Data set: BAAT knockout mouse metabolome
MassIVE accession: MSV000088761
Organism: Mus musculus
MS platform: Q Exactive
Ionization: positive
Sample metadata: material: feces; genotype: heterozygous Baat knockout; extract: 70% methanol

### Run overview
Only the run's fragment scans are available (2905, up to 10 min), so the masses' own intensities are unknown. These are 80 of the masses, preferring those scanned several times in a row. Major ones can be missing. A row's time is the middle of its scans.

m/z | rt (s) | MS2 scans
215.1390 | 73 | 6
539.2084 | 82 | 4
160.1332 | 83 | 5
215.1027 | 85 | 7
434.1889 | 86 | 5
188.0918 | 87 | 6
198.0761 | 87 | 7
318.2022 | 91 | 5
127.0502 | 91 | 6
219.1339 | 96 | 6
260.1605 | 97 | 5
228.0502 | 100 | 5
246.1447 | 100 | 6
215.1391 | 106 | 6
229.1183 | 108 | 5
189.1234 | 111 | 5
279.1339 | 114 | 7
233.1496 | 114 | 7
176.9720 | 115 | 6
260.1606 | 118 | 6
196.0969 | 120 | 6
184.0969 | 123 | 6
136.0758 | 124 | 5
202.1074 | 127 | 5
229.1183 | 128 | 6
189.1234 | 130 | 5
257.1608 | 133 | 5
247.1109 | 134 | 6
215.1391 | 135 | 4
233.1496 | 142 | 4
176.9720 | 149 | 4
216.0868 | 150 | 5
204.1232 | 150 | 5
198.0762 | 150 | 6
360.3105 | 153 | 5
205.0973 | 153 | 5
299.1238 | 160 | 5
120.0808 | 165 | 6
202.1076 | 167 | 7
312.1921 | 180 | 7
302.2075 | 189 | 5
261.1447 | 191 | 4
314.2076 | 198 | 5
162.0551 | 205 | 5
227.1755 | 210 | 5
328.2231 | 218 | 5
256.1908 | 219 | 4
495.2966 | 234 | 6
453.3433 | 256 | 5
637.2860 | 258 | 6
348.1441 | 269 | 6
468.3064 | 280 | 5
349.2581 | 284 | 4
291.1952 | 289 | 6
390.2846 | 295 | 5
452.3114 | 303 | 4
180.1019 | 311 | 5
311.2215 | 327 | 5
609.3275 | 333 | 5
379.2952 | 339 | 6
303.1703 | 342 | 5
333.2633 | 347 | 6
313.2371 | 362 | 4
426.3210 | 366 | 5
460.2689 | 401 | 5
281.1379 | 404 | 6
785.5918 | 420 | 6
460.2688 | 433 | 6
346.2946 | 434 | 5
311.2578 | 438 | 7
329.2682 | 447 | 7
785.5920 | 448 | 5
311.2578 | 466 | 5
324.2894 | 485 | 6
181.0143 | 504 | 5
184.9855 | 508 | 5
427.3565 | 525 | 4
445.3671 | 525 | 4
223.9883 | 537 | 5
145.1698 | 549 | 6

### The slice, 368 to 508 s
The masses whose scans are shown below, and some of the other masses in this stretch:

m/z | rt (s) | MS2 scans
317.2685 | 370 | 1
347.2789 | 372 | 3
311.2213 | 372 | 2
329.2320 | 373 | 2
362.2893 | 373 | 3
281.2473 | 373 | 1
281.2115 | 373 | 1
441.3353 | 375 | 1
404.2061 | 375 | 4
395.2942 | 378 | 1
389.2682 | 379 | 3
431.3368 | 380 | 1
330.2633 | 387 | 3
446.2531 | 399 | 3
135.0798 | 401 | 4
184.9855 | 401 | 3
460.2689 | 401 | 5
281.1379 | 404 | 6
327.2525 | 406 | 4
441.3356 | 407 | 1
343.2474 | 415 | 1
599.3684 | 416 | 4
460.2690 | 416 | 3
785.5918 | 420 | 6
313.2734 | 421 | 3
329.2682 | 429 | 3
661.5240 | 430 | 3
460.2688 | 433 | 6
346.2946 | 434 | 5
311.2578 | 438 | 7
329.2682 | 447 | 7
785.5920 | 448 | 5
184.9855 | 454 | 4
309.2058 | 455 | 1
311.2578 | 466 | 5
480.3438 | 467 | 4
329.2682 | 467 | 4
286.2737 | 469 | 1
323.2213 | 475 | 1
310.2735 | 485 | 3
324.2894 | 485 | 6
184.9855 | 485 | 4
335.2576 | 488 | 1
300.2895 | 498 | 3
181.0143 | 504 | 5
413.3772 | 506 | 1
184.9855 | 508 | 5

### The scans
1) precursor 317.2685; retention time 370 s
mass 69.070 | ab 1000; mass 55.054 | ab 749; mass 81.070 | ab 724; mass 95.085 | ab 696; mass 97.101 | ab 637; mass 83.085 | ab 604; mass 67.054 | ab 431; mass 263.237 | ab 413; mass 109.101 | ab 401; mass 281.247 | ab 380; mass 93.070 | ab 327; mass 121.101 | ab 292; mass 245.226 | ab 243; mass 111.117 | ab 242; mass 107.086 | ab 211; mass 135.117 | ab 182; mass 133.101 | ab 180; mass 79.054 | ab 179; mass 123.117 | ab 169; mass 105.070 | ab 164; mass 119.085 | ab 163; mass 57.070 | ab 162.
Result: Peaks explained: 97.101 C7H13+, 95.085 C7H11+, 83.085 C6H11+, 81.070 C6H9+, 69.070 C5H9+, 55.054 C4H7+. [M+H]+ of C18H36O4. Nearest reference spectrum 9,10-Dihydroxystearic acid, CCCCCCCCC(O)C(O)CCCCCCCC(=O)O; the fit is partial, so an isomer is as likely. Lipid shorthand: FA 18:0;O2. The spectrum does not place double bonds or branches.

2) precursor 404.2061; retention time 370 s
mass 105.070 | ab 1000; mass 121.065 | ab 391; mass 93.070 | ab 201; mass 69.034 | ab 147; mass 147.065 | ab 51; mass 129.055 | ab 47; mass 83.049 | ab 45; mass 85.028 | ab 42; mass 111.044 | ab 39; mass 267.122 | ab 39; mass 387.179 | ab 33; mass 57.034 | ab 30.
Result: Fragments: 147.065 C6H11O4+, 129.055 C6H9O3+, 121.065 C8H9O+, 105.070 C8H9+, 93.070 C7H9+, 69.034 C4H5O+. C22H30NO6+; most likely C22H26O6 as [M+NH4]+. No structure assigned. (p = 0.97).
Ranked candidates for C22H26O6 [M+NH4]+: 0.47 Cc1ccc(C2OC3COC(c4ccc(C)cc4)OC3C(C(O)CO)O2)cc1; 0.09 Cc1ccc(C2OCC(C(O)C(O)C3COC(c4ccc(C)cc4)O3)O2)cc1; 0.04 Cc1ccccc1C1OC2COC(c3ccccc3C)OC2C(C(O)CO)O1; 0.03 Cc1ccc(C2OCC(C3OC(c4ccc(C)cc4)OC3C(O)CO)O2)cc1; 0.37 not listed

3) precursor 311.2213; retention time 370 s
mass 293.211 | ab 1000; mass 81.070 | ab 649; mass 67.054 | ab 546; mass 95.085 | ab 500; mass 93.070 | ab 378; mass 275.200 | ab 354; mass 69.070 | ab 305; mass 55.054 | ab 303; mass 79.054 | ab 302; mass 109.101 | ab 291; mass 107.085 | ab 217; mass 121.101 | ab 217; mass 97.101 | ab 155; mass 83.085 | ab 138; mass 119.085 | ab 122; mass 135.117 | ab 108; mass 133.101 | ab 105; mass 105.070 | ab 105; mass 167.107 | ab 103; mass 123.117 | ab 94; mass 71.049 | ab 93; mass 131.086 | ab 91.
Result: Assigned product ions: 293.211 C18H29O3+, 95.085 C7H11+, 81.070 C6H9+, 67.054 C5H7+. The ion is C18H31O4+. (p = 1.00)

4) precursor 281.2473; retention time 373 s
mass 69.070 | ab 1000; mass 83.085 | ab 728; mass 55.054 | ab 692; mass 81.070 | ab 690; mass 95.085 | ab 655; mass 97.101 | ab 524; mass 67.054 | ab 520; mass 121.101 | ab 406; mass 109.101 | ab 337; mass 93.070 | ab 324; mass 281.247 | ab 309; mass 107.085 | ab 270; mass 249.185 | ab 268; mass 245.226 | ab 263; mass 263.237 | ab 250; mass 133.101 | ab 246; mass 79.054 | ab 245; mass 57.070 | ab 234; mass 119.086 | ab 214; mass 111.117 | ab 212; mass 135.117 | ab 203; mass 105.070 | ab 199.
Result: Comes out with scan 1, and together they fit one molecule, C18H36O4, as [M+H]+ there and [M+H-2H2O]+ here. That would make the ion C18H33O2+.

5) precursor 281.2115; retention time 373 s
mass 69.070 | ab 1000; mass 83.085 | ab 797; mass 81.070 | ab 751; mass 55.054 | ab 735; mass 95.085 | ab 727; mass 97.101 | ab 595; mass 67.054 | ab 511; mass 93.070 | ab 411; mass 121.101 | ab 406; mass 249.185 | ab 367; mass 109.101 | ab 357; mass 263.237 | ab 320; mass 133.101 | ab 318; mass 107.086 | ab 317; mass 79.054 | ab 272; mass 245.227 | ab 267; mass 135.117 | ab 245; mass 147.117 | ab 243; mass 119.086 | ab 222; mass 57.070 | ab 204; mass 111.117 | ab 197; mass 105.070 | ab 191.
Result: Peaks explained: 83.085 C6H11+, 81.070 C6H9+, 69.070 C5H9+. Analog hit: MG 16:1 | [M+H-H2O]+ | delta -30.0470 | -C2H6. Ion formula C17H29O3+. The formula is firmer than the structure.

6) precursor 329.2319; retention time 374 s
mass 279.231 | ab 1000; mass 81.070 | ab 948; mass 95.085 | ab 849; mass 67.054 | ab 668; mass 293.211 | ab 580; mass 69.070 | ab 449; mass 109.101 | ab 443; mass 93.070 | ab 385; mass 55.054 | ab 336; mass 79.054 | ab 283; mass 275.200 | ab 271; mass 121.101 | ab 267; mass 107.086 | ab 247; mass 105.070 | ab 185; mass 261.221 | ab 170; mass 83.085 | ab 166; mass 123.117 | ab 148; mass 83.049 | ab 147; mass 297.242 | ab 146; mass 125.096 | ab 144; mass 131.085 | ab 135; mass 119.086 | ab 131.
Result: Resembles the [M+H]+ spectrum of FA 18:2;O (m/z 297.2424); the precursor differs by +O2. That gives C18H32O5 ([M+H]+). Suggests two more oxygens. Treat the relationship as a lead only.

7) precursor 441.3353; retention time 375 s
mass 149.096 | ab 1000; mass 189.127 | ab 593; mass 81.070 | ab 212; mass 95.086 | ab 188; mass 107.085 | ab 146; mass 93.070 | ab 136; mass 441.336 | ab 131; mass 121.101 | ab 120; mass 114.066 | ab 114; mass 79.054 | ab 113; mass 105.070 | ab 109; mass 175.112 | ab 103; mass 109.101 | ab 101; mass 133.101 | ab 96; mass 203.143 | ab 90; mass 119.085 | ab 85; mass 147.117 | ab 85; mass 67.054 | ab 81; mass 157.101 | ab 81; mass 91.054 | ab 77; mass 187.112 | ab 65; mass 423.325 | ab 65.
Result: Assigned ions: 189.127 C13H17O+, 149.096 C10H13O+, 95.086 C7H11+, 81.070 C6H9+. The ion is C29H45O3+. (p = 0.99)

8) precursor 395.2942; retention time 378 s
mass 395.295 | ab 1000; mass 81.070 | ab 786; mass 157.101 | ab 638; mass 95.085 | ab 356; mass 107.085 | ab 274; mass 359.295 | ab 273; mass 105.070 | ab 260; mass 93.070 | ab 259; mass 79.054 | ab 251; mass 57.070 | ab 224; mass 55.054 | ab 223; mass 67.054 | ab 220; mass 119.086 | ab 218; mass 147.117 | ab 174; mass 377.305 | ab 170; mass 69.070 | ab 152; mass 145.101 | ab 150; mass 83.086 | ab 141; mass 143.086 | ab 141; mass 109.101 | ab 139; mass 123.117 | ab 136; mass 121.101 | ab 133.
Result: Fragments: 157.101 C12H13+, 107.085 C8H11+, 95.085 C7H11+, 81.070 C6H9+. The ion is C27H39O2+. (p = 1.00)

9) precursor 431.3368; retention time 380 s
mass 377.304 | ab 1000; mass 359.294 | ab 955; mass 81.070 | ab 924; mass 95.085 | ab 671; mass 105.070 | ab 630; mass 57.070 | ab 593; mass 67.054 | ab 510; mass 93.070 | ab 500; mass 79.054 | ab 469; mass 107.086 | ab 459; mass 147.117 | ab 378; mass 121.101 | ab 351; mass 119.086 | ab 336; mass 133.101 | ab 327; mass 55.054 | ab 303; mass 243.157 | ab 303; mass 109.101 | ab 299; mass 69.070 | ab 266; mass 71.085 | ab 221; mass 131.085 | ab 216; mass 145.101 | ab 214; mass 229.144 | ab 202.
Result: Peaks explained: 377.304 C24H41O3+, 359.294 C24H39O2+. C24H47O6+; most likely C24H46O6 as [M+H]+. No structure assigned. (p = 0.97)

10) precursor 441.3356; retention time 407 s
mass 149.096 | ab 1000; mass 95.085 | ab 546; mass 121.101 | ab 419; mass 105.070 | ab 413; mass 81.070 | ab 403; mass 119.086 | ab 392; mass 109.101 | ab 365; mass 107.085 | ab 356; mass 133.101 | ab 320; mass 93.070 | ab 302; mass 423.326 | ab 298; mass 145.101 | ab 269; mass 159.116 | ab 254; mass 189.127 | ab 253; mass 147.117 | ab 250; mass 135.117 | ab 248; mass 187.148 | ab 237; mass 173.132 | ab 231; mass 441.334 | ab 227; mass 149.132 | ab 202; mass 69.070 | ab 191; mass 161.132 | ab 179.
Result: Fragment formulas: 149.096 C10H13O+, 95.085 C7H11+. Level 3: related to the [M+H]+ ion of a known compound, CC(=CCCC(C)C1CCC2(C)C3=CCC4C(C)(C)C(=O)CCC4(C)C3CCC12C)C(=O)O, with -CH2 (-14.0157 Da). Formula C29H44O3, [M+H]+. Reads as one CH2 fewer (demethylated form or lower homolog). Treat the relationship as a lead only.

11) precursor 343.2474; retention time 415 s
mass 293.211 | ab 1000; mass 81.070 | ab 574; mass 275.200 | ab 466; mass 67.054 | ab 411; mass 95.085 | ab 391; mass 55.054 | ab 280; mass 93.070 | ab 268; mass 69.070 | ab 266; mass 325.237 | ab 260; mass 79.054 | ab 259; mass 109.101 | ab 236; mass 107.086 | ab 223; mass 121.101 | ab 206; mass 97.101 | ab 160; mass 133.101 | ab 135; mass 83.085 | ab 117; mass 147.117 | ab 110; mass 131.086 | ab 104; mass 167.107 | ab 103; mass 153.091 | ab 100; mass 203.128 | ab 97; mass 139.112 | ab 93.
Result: Assigned product ions: 95.085 C7H11+, 81.070 C6H9+, 67.054 C5H7+. Level 3: related to FA 18:2;O, with +CH2O2 (+46.0055 Da). That gives C19H34O5 ([M+H]+). Treat the relationship as a lead only.

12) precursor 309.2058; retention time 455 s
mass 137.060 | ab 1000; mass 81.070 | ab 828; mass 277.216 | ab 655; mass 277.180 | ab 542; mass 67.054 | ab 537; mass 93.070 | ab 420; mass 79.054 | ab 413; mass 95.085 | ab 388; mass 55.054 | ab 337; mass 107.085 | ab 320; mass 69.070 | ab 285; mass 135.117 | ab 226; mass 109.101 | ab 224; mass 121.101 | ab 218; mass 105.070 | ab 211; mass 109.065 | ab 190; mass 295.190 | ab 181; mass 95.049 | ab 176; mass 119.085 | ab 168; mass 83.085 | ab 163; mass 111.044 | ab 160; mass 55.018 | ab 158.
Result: Assigned ions: 137.060 C8H9O2+, 81.070 C6H9+. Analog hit: FA 18:3;O | [M+H]+ | delta +13.9793 | +O -H2. Likely C18H28O4, observed as [M+H]+. Treat the relationship as a lead only.

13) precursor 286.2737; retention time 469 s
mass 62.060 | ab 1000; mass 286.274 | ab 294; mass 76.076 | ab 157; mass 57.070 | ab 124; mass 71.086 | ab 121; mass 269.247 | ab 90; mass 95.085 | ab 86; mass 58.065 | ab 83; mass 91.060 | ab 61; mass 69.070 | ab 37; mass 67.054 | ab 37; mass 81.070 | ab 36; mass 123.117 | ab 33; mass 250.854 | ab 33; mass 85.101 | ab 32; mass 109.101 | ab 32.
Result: Assigned product ions: 76.076 C3H10NO+, 71.086 C5H11+, 62.060 C2H8NO+, 57.070 C4H9+. Lipid: NAE 15:0 (C17H35NO2, [M+H]+).

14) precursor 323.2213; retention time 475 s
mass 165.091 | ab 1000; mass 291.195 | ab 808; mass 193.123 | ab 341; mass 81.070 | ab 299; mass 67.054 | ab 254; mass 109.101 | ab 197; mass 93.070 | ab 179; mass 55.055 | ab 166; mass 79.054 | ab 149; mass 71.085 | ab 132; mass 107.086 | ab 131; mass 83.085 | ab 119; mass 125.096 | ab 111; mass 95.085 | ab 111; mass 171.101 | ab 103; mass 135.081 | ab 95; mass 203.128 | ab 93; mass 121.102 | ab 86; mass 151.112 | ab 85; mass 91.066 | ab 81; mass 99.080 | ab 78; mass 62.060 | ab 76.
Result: Assigned product ions: 291.195 C18H27O3+, 193.123 C12H17O2+, 165.091 C10H13O2+, 81.070 C6H9+. The ion is C19H31O4+. (p = 0.98)

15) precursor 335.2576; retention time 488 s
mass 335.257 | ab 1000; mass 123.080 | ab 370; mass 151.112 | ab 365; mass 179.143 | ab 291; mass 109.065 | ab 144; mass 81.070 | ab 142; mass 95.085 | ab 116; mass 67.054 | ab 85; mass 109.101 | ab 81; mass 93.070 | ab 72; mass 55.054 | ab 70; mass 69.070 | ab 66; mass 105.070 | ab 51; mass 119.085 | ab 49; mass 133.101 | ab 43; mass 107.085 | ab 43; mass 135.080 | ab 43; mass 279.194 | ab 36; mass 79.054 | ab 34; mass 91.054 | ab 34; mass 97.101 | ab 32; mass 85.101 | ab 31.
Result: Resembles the [M+H-H2O]+ spectrum of FA 20:3;O (m/z 305.2475); the precursor differs by +CH2O. That gives C21H35O3+. Treat the relationship as a lead only.

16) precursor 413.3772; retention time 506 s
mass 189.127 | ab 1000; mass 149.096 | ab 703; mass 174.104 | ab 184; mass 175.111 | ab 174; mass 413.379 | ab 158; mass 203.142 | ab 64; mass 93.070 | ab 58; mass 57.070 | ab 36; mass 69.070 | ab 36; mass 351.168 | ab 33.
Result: Assigned product ions: 203.142 C14H19O+, 189.127 C13H17O+, 175.111 C12H15O+, 149.096 C10H13O+, 93.070 C7H9+. The ion is C29H49O+. (p = 1.00)

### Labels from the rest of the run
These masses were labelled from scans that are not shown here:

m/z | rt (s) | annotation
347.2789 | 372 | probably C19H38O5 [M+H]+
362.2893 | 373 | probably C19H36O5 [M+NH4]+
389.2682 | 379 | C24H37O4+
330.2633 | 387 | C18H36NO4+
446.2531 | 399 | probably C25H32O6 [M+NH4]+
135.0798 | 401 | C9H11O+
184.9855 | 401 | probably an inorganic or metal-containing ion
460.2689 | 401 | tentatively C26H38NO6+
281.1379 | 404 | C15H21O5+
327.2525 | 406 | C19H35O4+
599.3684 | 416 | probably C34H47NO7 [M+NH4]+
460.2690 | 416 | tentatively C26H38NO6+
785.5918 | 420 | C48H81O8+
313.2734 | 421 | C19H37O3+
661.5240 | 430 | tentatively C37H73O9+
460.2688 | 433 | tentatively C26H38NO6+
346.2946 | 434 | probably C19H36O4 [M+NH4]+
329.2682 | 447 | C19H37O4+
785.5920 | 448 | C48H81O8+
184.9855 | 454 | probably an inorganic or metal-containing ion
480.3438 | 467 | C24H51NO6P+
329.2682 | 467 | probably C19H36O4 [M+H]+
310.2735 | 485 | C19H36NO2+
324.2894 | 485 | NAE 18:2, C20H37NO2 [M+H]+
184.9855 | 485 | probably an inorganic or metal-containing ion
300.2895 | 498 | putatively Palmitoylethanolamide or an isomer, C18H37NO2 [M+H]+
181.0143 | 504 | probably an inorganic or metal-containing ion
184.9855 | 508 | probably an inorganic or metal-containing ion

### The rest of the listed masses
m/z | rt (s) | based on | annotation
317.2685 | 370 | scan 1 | tentatively 9,10-Dihydroxystearic acid or an isomer, C18H36O4 [M+H]+
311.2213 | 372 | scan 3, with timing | probably [M+H-H2O]+ of the molecule that gives 329.2320 (C18H32O5)
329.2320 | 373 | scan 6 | probably C18H32O5 [M+H]+
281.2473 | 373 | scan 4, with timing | probably [M+H-2H2O]+ of the molecule that gives 317.2685 (tentatively 9,10-Dihydroxystearic acid or an isomer)
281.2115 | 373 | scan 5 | C17H29O3+
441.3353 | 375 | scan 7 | C29H45O3+
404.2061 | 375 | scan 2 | probably C22H26O6 [M+NH4]+
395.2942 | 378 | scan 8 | C27H39O2+
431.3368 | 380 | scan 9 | probably C24H46O6 [M+H]+
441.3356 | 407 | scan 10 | probably C29H44O3 [M+H]+
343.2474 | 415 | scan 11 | probably C19H34O5 [M+H]+
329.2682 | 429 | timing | probably [M+H]+ of the molecule that gives 346.2946 (C19H36O4)
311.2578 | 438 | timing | probably [M+H-H2O]+ of the molecule that gives 346.2946 (C19H36O4)
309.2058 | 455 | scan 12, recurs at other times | probably C18H28O4 [M+H]+ (perhaps background, or a peak's tail)
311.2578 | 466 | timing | probably [M+H-H2O]+ of the molecule that gives 329.2682 (C19H36O4)
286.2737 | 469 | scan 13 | NAE 15:0, C17H35NO2 [M+H]+
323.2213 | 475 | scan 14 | C19H31O4+
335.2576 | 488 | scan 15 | C21H35O3+
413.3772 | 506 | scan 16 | C29H49O+

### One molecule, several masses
- At 370 s, 2 masses probably come from one molecule, tentatively 9,10-Dihydroxystearic acid or an isomer (C18H36O4): 317.2685 [M+H]+ and 281.2473 [M+H-2H2O]+.
- At 373 s, 2 masses probably come from one molecule, C18H32O5: 329.2320 [M+H]+ and 311.2213 [M+H-H2O]+.
- At 434 s, 3 masses probably come from one molecule, C19H36O4: 346.2946 [M+NH4]+, 329.2682 [M+H]+ and 311.2578 [M+H-H2O]+.
- At 467 s, 2 masses probably come from one molecule, C19H36O4: 329.2682 [M+H]+ and 311.2578 [M+H-H2O]+.